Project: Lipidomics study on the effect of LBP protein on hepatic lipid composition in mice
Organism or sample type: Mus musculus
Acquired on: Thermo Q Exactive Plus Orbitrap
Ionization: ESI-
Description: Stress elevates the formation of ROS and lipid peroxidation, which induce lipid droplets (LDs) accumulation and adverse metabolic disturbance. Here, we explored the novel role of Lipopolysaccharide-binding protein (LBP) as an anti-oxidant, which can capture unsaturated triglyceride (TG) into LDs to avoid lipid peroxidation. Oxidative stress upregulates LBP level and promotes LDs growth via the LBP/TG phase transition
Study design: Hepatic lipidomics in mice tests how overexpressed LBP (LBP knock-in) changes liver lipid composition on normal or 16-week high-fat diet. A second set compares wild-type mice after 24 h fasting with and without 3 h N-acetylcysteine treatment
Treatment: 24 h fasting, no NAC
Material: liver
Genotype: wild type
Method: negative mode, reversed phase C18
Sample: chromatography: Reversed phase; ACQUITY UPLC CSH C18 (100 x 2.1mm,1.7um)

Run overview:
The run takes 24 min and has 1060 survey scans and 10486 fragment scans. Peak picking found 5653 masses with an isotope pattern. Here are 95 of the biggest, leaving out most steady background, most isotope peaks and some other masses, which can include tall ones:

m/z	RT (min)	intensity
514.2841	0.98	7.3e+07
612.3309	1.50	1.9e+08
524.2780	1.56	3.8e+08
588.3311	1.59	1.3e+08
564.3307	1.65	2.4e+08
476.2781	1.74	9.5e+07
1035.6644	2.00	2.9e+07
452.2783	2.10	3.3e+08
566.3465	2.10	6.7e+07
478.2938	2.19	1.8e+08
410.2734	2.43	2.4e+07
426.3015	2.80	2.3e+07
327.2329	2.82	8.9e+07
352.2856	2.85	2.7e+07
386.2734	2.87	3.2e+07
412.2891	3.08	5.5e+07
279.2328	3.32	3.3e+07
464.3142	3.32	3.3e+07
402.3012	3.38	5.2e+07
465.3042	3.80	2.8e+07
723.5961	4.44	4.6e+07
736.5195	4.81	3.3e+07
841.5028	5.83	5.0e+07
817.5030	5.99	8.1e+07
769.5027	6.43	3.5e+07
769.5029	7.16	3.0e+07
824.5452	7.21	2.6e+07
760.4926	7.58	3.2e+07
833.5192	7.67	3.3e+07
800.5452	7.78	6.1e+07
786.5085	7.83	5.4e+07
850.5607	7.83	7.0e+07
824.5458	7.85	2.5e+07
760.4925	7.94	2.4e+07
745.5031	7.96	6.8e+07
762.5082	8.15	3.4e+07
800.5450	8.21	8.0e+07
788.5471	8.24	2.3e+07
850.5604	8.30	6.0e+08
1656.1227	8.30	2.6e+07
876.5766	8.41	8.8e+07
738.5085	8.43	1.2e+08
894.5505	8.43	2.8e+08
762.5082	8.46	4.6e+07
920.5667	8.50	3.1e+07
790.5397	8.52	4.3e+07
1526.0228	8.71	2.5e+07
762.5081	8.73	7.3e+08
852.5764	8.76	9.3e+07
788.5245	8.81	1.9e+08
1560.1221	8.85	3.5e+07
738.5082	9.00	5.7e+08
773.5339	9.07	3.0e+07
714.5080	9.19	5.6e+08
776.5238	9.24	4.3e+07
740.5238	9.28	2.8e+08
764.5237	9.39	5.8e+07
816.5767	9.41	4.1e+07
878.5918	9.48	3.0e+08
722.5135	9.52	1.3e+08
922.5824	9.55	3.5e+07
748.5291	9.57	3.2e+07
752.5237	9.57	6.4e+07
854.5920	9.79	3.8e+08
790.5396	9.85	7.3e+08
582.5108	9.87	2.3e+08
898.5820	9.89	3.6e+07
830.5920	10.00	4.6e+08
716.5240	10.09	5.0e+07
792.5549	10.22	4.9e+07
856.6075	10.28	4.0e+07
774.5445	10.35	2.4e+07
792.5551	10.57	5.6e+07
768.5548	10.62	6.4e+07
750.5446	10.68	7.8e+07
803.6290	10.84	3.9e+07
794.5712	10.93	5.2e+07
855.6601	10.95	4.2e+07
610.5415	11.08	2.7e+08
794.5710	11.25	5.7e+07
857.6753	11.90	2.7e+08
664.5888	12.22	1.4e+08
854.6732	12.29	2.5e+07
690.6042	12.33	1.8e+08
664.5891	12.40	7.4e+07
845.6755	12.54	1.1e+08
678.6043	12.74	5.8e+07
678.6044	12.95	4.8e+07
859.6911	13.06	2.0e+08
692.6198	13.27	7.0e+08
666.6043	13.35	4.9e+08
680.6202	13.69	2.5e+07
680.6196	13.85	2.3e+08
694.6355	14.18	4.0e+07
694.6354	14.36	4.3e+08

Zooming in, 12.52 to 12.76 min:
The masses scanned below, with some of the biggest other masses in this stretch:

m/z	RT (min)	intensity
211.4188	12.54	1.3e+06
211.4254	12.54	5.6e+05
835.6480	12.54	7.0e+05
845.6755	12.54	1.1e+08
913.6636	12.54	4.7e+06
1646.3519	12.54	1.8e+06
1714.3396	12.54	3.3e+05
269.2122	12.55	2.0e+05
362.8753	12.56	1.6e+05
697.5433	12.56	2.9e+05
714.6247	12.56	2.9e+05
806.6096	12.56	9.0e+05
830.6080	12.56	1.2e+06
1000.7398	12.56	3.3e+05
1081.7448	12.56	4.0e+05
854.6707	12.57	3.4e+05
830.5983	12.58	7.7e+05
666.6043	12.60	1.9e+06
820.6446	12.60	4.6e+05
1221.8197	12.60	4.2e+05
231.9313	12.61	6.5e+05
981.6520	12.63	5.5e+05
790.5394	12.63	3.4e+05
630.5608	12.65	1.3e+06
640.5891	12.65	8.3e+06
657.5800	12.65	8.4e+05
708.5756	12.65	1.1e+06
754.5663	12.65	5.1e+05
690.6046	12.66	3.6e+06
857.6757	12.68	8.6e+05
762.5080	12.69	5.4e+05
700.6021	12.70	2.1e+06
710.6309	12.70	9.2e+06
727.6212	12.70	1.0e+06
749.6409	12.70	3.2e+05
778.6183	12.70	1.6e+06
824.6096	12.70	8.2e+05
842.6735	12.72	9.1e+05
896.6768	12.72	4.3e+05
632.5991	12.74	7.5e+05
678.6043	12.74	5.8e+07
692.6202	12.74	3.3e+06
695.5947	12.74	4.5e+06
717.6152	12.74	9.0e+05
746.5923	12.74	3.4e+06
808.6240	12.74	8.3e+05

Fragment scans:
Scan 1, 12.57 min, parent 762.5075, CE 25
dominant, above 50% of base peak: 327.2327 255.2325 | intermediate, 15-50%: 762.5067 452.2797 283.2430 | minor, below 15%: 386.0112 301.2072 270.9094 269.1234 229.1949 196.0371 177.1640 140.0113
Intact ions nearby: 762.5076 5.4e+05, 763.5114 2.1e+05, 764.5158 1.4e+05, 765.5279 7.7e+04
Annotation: Level 3: PE 16:0_22:6 | C43H74NO8P | [M-H]-.
Peak assignments: 140.0113: C2H7NO4P- | 177.1640: C13H21- | 255.2325: C16H31O2- | 283.2430: C21H31- | 327.2327: C22H31O2- | 452.2797: C28H38NO4- | 762.5067: precursor

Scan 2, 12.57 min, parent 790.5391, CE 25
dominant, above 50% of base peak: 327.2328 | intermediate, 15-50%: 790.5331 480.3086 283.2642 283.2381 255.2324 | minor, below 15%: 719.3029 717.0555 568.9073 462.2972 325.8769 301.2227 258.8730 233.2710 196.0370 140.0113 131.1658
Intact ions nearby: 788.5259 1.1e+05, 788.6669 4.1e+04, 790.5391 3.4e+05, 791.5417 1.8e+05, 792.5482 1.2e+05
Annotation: PE 18:0_22:6, C45H78NO8P, [M-H]-; phosphatidylethanolamine by its class-specific fragments.
Peak assignments: 140.0113: C2H7NO4P- | 255.2324: C16H31O2- | 283.2642: C18H35O2- | 327.2328: C22H31O2- | 462.2972: C23H45NO6P- | 480.3086: C23H47NO7P- | 790.5331: precursor

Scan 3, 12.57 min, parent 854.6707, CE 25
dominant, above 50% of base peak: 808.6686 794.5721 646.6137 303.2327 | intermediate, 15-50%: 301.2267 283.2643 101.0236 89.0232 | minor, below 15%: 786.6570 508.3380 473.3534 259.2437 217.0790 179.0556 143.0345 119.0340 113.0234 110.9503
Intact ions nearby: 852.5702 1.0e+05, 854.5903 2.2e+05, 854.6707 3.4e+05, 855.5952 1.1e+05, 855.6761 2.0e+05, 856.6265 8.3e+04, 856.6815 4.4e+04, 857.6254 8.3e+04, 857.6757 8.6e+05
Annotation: The ion is C49H92NO10-. Confidence 1.00.
Peak assignments: 101.0236: C4H5O3- | 113.0234: C5H5O3- | 119.0340: C4H7O4- | 143.0345: C6H7O4- | 179.0556: C6H11O6- | 259.2437: C19H31- | 283.2643: C18H35O2- | 303.2327: C20H31O2- | 646.6137: C42H80NO3- | 808.6686: C48H90NO8- loss of CH2O2

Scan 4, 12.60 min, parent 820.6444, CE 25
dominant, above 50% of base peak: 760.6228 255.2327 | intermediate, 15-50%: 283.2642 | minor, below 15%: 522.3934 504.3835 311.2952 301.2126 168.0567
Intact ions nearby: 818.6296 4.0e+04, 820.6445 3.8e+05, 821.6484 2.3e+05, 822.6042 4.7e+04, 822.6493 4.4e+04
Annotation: Tentatively the lipid PC O-36:0 (C44H90NO7P, [M+HCOO]-). Confidence 0.62.
Peak assignments: 255.2327: C16H31O2- | 283.2642: C18H35O2- | 311.2952: C20H39O2- | 522.3934: C27H57NO6P- | 760.6228: C43H87NO7P- loss of C2H4O2

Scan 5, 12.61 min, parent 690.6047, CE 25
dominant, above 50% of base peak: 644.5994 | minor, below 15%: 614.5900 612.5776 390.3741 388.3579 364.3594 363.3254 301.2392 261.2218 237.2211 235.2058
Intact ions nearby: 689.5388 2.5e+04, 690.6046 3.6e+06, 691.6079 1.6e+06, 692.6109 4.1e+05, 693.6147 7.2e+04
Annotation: The ion is C43H80NO5-. Confidence 1.00.
Peak assignments: 388.3579: C26H46NO- | 390.3741: C26H48NO- | 644.5994: C42H78NO3- loss of CH2O2

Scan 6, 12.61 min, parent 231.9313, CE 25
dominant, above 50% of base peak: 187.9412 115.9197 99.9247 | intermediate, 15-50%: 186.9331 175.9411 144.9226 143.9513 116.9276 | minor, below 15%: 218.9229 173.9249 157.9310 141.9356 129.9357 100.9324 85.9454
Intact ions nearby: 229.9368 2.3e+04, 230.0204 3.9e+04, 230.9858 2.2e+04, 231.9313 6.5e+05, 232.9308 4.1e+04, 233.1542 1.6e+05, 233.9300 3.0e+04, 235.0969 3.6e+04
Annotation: Likely inorganic or metal-containing ion. Confidence 0.80.

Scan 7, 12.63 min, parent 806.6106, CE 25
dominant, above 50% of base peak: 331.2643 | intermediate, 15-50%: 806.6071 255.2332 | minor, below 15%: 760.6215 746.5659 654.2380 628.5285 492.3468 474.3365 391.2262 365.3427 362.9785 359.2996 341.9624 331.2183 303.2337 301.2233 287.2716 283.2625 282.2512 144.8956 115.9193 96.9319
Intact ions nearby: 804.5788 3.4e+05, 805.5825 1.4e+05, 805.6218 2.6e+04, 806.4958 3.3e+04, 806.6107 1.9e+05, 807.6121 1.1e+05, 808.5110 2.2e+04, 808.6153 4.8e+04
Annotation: Tentatively the lipid PE O-42:5 (C47H86NO7P, [M-H]-). Confidence 0.60.
Peak assignments: 255.2332: C16H31O2- | 331.2643: C22H35O2- | 492.3468: C25H51NO6P- | 806.6071: precursor

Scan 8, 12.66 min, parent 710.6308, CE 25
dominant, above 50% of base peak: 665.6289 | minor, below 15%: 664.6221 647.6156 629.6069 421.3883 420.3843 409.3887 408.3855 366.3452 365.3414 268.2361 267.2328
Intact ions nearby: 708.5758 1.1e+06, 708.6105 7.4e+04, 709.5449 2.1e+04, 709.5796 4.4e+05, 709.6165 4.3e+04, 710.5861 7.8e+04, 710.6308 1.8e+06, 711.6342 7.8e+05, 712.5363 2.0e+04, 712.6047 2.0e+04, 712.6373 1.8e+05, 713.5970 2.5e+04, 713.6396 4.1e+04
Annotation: The ion is C43H84NO6-.

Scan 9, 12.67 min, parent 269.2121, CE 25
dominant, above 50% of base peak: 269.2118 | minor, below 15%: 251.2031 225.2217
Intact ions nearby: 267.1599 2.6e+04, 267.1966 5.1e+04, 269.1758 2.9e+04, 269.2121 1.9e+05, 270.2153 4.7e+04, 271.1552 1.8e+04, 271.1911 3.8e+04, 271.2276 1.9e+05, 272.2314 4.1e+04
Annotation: The ion is C16H29O3-. Confidence 0.98. Class: Fatty Acyls. This scan alone may not settle the call.
Peak assignments: 225.2217: C15H29O- loss of CO2 | 269.2118: precursor

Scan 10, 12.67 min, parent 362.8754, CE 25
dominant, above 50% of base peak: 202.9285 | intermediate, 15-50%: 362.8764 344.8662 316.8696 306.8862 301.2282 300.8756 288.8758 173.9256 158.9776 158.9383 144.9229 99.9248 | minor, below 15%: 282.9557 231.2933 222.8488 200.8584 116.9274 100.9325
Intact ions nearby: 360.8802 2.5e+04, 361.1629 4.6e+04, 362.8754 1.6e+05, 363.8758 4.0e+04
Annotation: Likely inorganic or metal-containing ion. Confidence 0.80.

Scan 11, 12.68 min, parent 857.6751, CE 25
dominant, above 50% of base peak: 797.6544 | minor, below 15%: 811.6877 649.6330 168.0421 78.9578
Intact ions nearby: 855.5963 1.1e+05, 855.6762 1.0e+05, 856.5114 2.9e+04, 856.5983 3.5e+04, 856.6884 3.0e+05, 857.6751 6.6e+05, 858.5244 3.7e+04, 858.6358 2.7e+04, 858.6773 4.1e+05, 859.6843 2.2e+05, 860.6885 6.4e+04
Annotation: Level 3: SM 42:2;O2 | C47H93N2O6P | [M+HCOO]-.
Peak assignments: 168.0421: C4H11NO4P- | 797.6544: C46H90N2O6P- loss of C2H4O2

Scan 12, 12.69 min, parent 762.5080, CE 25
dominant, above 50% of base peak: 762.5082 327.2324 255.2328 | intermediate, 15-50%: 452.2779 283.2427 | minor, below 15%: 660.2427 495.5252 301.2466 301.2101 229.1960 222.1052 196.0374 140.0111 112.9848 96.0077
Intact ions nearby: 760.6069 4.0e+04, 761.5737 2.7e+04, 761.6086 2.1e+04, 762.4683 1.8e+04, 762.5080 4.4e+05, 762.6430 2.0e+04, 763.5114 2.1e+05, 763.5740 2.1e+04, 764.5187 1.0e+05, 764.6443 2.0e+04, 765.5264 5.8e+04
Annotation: Lipid: PE 16:0_22:6 (C43H74NO8P, [M-H]-). Double-bond positions are not determined.
Peak assignments: 140.0111: C2H7NO4P- | 196.0374: C5H11NO5P- | 229.1960: C17H25- | 255.2328: C16H31O2- | 283.2427: C21H31- | 327.2324: C22H31O2- | 452.2779: C21H43NO7P- | 762.5082: precursor

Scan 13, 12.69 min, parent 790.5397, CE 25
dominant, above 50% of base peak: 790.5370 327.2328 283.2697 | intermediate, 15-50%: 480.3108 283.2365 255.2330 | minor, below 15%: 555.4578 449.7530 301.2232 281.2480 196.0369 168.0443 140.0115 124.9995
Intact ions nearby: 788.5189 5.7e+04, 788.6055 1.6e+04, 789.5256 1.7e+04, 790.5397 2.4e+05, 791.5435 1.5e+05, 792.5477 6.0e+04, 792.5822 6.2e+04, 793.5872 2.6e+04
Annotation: Likely formula C45H78NO8P ([M-H]-, ion C45H77NO8P-). Confidence 0.97. Class: Glycerophospholipids.
Peak assignments: 140.0115: C2H7NO4P- | 196.0369: C5H11NO5P- | 255.2330: C16H31O2- | 281.2480: C18H33O2- | 327.2328: C22H31O2- | 480.3108: C30H42NO4- | 790.5370: precursor

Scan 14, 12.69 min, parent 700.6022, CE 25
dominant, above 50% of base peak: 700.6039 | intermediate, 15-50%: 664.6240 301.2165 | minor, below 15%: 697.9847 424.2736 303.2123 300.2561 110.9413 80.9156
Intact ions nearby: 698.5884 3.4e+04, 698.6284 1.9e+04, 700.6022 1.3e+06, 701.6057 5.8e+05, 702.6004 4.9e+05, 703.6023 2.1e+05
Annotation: Appears at about the same time as scan 8, and the two masses fit one molecule, C42H83NO4, as [M+HCOO]- there and [M+Cl]- here. Going by this scan only: Mass differences fit HCl to 664.6240. Candidate ion formulas, none certain: C42H83ClNO4-, score 0.34.

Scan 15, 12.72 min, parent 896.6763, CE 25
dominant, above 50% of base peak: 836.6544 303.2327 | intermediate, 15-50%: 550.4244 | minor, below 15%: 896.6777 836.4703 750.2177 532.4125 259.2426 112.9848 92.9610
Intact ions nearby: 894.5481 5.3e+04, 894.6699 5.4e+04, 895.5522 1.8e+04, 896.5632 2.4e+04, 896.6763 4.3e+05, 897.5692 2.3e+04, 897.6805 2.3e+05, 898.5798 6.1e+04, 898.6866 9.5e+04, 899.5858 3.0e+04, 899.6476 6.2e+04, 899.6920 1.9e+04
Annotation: Probably PC O-42:4, C50H94NO7P, as [M+HCOO]-. Confidence 0.71.
Peak assignments: 259.2426: C19H31- | 303.2327: C20H31O2- | 532.4125: C29H59NO5P- | 550.4244: C29H61NO6P- | 836.6544: C49H91NO7P- loss of C2H4O2 | 896.6777: precursor

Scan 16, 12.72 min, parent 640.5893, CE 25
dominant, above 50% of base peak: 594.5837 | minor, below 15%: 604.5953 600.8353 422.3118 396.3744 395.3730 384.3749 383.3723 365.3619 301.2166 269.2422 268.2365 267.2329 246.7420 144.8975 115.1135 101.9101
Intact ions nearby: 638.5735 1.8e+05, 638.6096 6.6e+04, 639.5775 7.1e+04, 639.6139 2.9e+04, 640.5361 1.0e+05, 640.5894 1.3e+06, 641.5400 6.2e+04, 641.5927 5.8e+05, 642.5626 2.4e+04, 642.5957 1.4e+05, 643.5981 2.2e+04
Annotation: The ion is C39H78NO5-. Confidence 0.94. Class: Sphingolipids.
Peak assignments: 267.2329: C17H31O2- | 301.2166: C20H29O2- | 594.5837: C38H76NO3- loss of CH2O2

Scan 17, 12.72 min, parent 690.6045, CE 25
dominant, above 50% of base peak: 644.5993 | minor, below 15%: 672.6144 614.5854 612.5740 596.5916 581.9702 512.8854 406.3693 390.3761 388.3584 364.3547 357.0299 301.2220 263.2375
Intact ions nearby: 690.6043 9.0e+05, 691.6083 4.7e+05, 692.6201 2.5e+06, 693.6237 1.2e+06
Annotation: The ion is C43H80NO5-. Confidence 1.00.
Peak assignments: 388.3584: C26H46NO- | 644.5993: C42H78NO3- loss of CH2O2

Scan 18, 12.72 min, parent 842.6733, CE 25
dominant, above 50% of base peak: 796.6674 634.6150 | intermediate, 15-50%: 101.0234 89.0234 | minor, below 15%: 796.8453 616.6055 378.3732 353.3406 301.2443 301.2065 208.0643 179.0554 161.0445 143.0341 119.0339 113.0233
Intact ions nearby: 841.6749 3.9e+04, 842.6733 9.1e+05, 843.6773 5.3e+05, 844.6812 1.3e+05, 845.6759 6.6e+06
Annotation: The ion is C48H92NO10-. Confidence 0.99.
Peak assignments: 89.0234: C3H5O3- | 101.0234: C4H5O3- | 161.0445: C6H9O5- | 179.0554: C6H11O6- | 634.6150: C41H80NO3- | 796.6674: C47H90NO8- loss of CH2O2

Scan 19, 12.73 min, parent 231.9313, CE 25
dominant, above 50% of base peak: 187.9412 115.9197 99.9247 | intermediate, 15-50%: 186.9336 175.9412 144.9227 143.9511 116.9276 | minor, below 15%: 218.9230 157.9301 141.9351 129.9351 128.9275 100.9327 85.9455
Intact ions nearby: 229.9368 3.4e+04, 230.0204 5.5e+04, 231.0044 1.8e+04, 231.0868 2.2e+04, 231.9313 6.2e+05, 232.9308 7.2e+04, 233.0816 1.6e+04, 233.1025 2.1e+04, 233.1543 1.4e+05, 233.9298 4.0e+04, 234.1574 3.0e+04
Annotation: Likely inorganic or metal-containing ion. Confidence 0.80.

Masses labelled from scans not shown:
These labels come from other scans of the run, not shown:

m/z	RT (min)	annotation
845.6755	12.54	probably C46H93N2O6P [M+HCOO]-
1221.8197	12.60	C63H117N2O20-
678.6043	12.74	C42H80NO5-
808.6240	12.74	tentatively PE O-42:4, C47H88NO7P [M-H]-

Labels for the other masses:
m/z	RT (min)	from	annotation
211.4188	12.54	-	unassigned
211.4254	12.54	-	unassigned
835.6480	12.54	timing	probably [M+Cl]- of the molecule that gives 845.6755 (C46H93N2O6P)
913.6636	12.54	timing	probably [M+HCOO+HCOONa]- of the molecule that gives 845.6755 (C46H93N2O6P)
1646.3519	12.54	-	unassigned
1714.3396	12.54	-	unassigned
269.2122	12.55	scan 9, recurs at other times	probably C16H29O3- (perhaps background, or a peak's tail)
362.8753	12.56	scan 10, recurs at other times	probably an inorganic or metal-containing ion (perhaps background, or a peak's tail)
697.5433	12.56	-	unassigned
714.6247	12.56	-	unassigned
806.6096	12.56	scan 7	tentatively PE O-42:5, C47H86NO7P [M-H]-
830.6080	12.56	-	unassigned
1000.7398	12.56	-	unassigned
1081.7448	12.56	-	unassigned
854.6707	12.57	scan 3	C49H92NO10-
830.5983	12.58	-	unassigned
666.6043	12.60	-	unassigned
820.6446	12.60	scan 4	tentatively PC O-36:0, C44H90NO7P [M+HCOO]-
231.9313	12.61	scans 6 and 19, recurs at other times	probably an inorganic or metal-containing ion (perhaps background, or a peak's tail)
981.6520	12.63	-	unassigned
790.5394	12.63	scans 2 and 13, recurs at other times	PE 18:0_22:6, C45H78NO8P [M-H]- (perhaps background, or a peak's tail)
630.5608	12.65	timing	probably [M+Cl]- of the molecule that gives 640.5891 (C38H77NO3)
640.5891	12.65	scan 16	C39H78NO5-, which with 630.5608, 657.5800 and 708.5756 fits [M+HCOO]- of C38H77NO3
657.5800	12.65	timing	probably [M+NO3]- of the molecule that gives 640.5891 (C38H77NO3)
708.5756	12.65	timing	probably [M+HCOO+HCOONa]- of the molecule that gives 640.5891 (C38H77NO3)
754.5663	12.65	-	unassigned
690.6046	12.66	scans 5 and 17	C43H80NO5-
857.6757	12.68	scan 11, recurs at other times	SM 42:2;O2, C47H93N2O6P [M+HCOO]- (perhaps background, or a peak's tail)
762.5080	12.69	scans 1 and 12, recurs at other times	PE 16:0_22:6, C43H74NO8P [M-H]- (perhaps background, or a peak's tail)
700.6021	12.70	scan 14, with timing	probably [M+Cl]- of the molecule that gives 710.6309 (C42H83NO4)
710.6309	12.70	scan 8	probably C43H84NO6-, which with 700.6021, 727.6212 and 778.6183 fits [M+HCOO]- of C42H83NO4
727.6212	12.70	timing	probably [M+NO3]- of the molecule that gives 710.6309 (C42H83NO4)
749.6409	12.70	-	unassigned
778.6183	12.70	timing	probably [M+HCOO+HCOONa]- of the molecule that gives 710.6309 (C42H83NO4)
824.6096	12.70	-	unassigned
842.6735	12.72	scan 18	C48H92NO10-
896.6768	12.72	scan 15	likely PC O-42:4, C50H94NO7P [M+HCOO]-
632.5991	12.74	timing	probably [M-H]- of the molecule that gives 678.6043 (C41H79NO3)
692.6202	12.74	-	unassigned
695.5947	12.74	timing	probably [M+NO3]- of the molecule that gives 678.6043 (C41H79NO3)
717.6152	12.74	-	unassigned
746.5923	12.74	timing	probably [M+HCOO+HCOONa]- of the molecule that gives 678.6043 (C41H79NO3)

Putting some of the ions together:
- At 12.54 min, 3 masses probably come from one molecule, C46H93N2O6P: 845.6755 [M+HCOO]-, 835.6480 [M+Cl]- and 913.6636 [M+HCOO+HCOONa]-.
- At 12.65 min, 4 masses probably come from one molecule, C38H77NO3: 640.5891 [M+HCOO]-, 630.5608 [M+Cl]-, 657.5800 [M+NO3]- and 708.5756 [M+HCOO+HCOONa]-.
- At 12.70 min, 4 masses probably come from one molecule, C42H83NO4: 710.6309 [M+HCOO]-, 700.6021 [M+Cl]-, 727.6212 [M+NO3]- and 778.6183 [M+HCOO+HCOONa]-.
- At 12.74 min, 4 masses probably come from one molecule, C41H79NO3: 678.6043 [M+HCOO]-, 632.5991 [M-H]-, 695.5947 [M+NO3]- and 746.5923 [M+HCOO+HCOONa]-.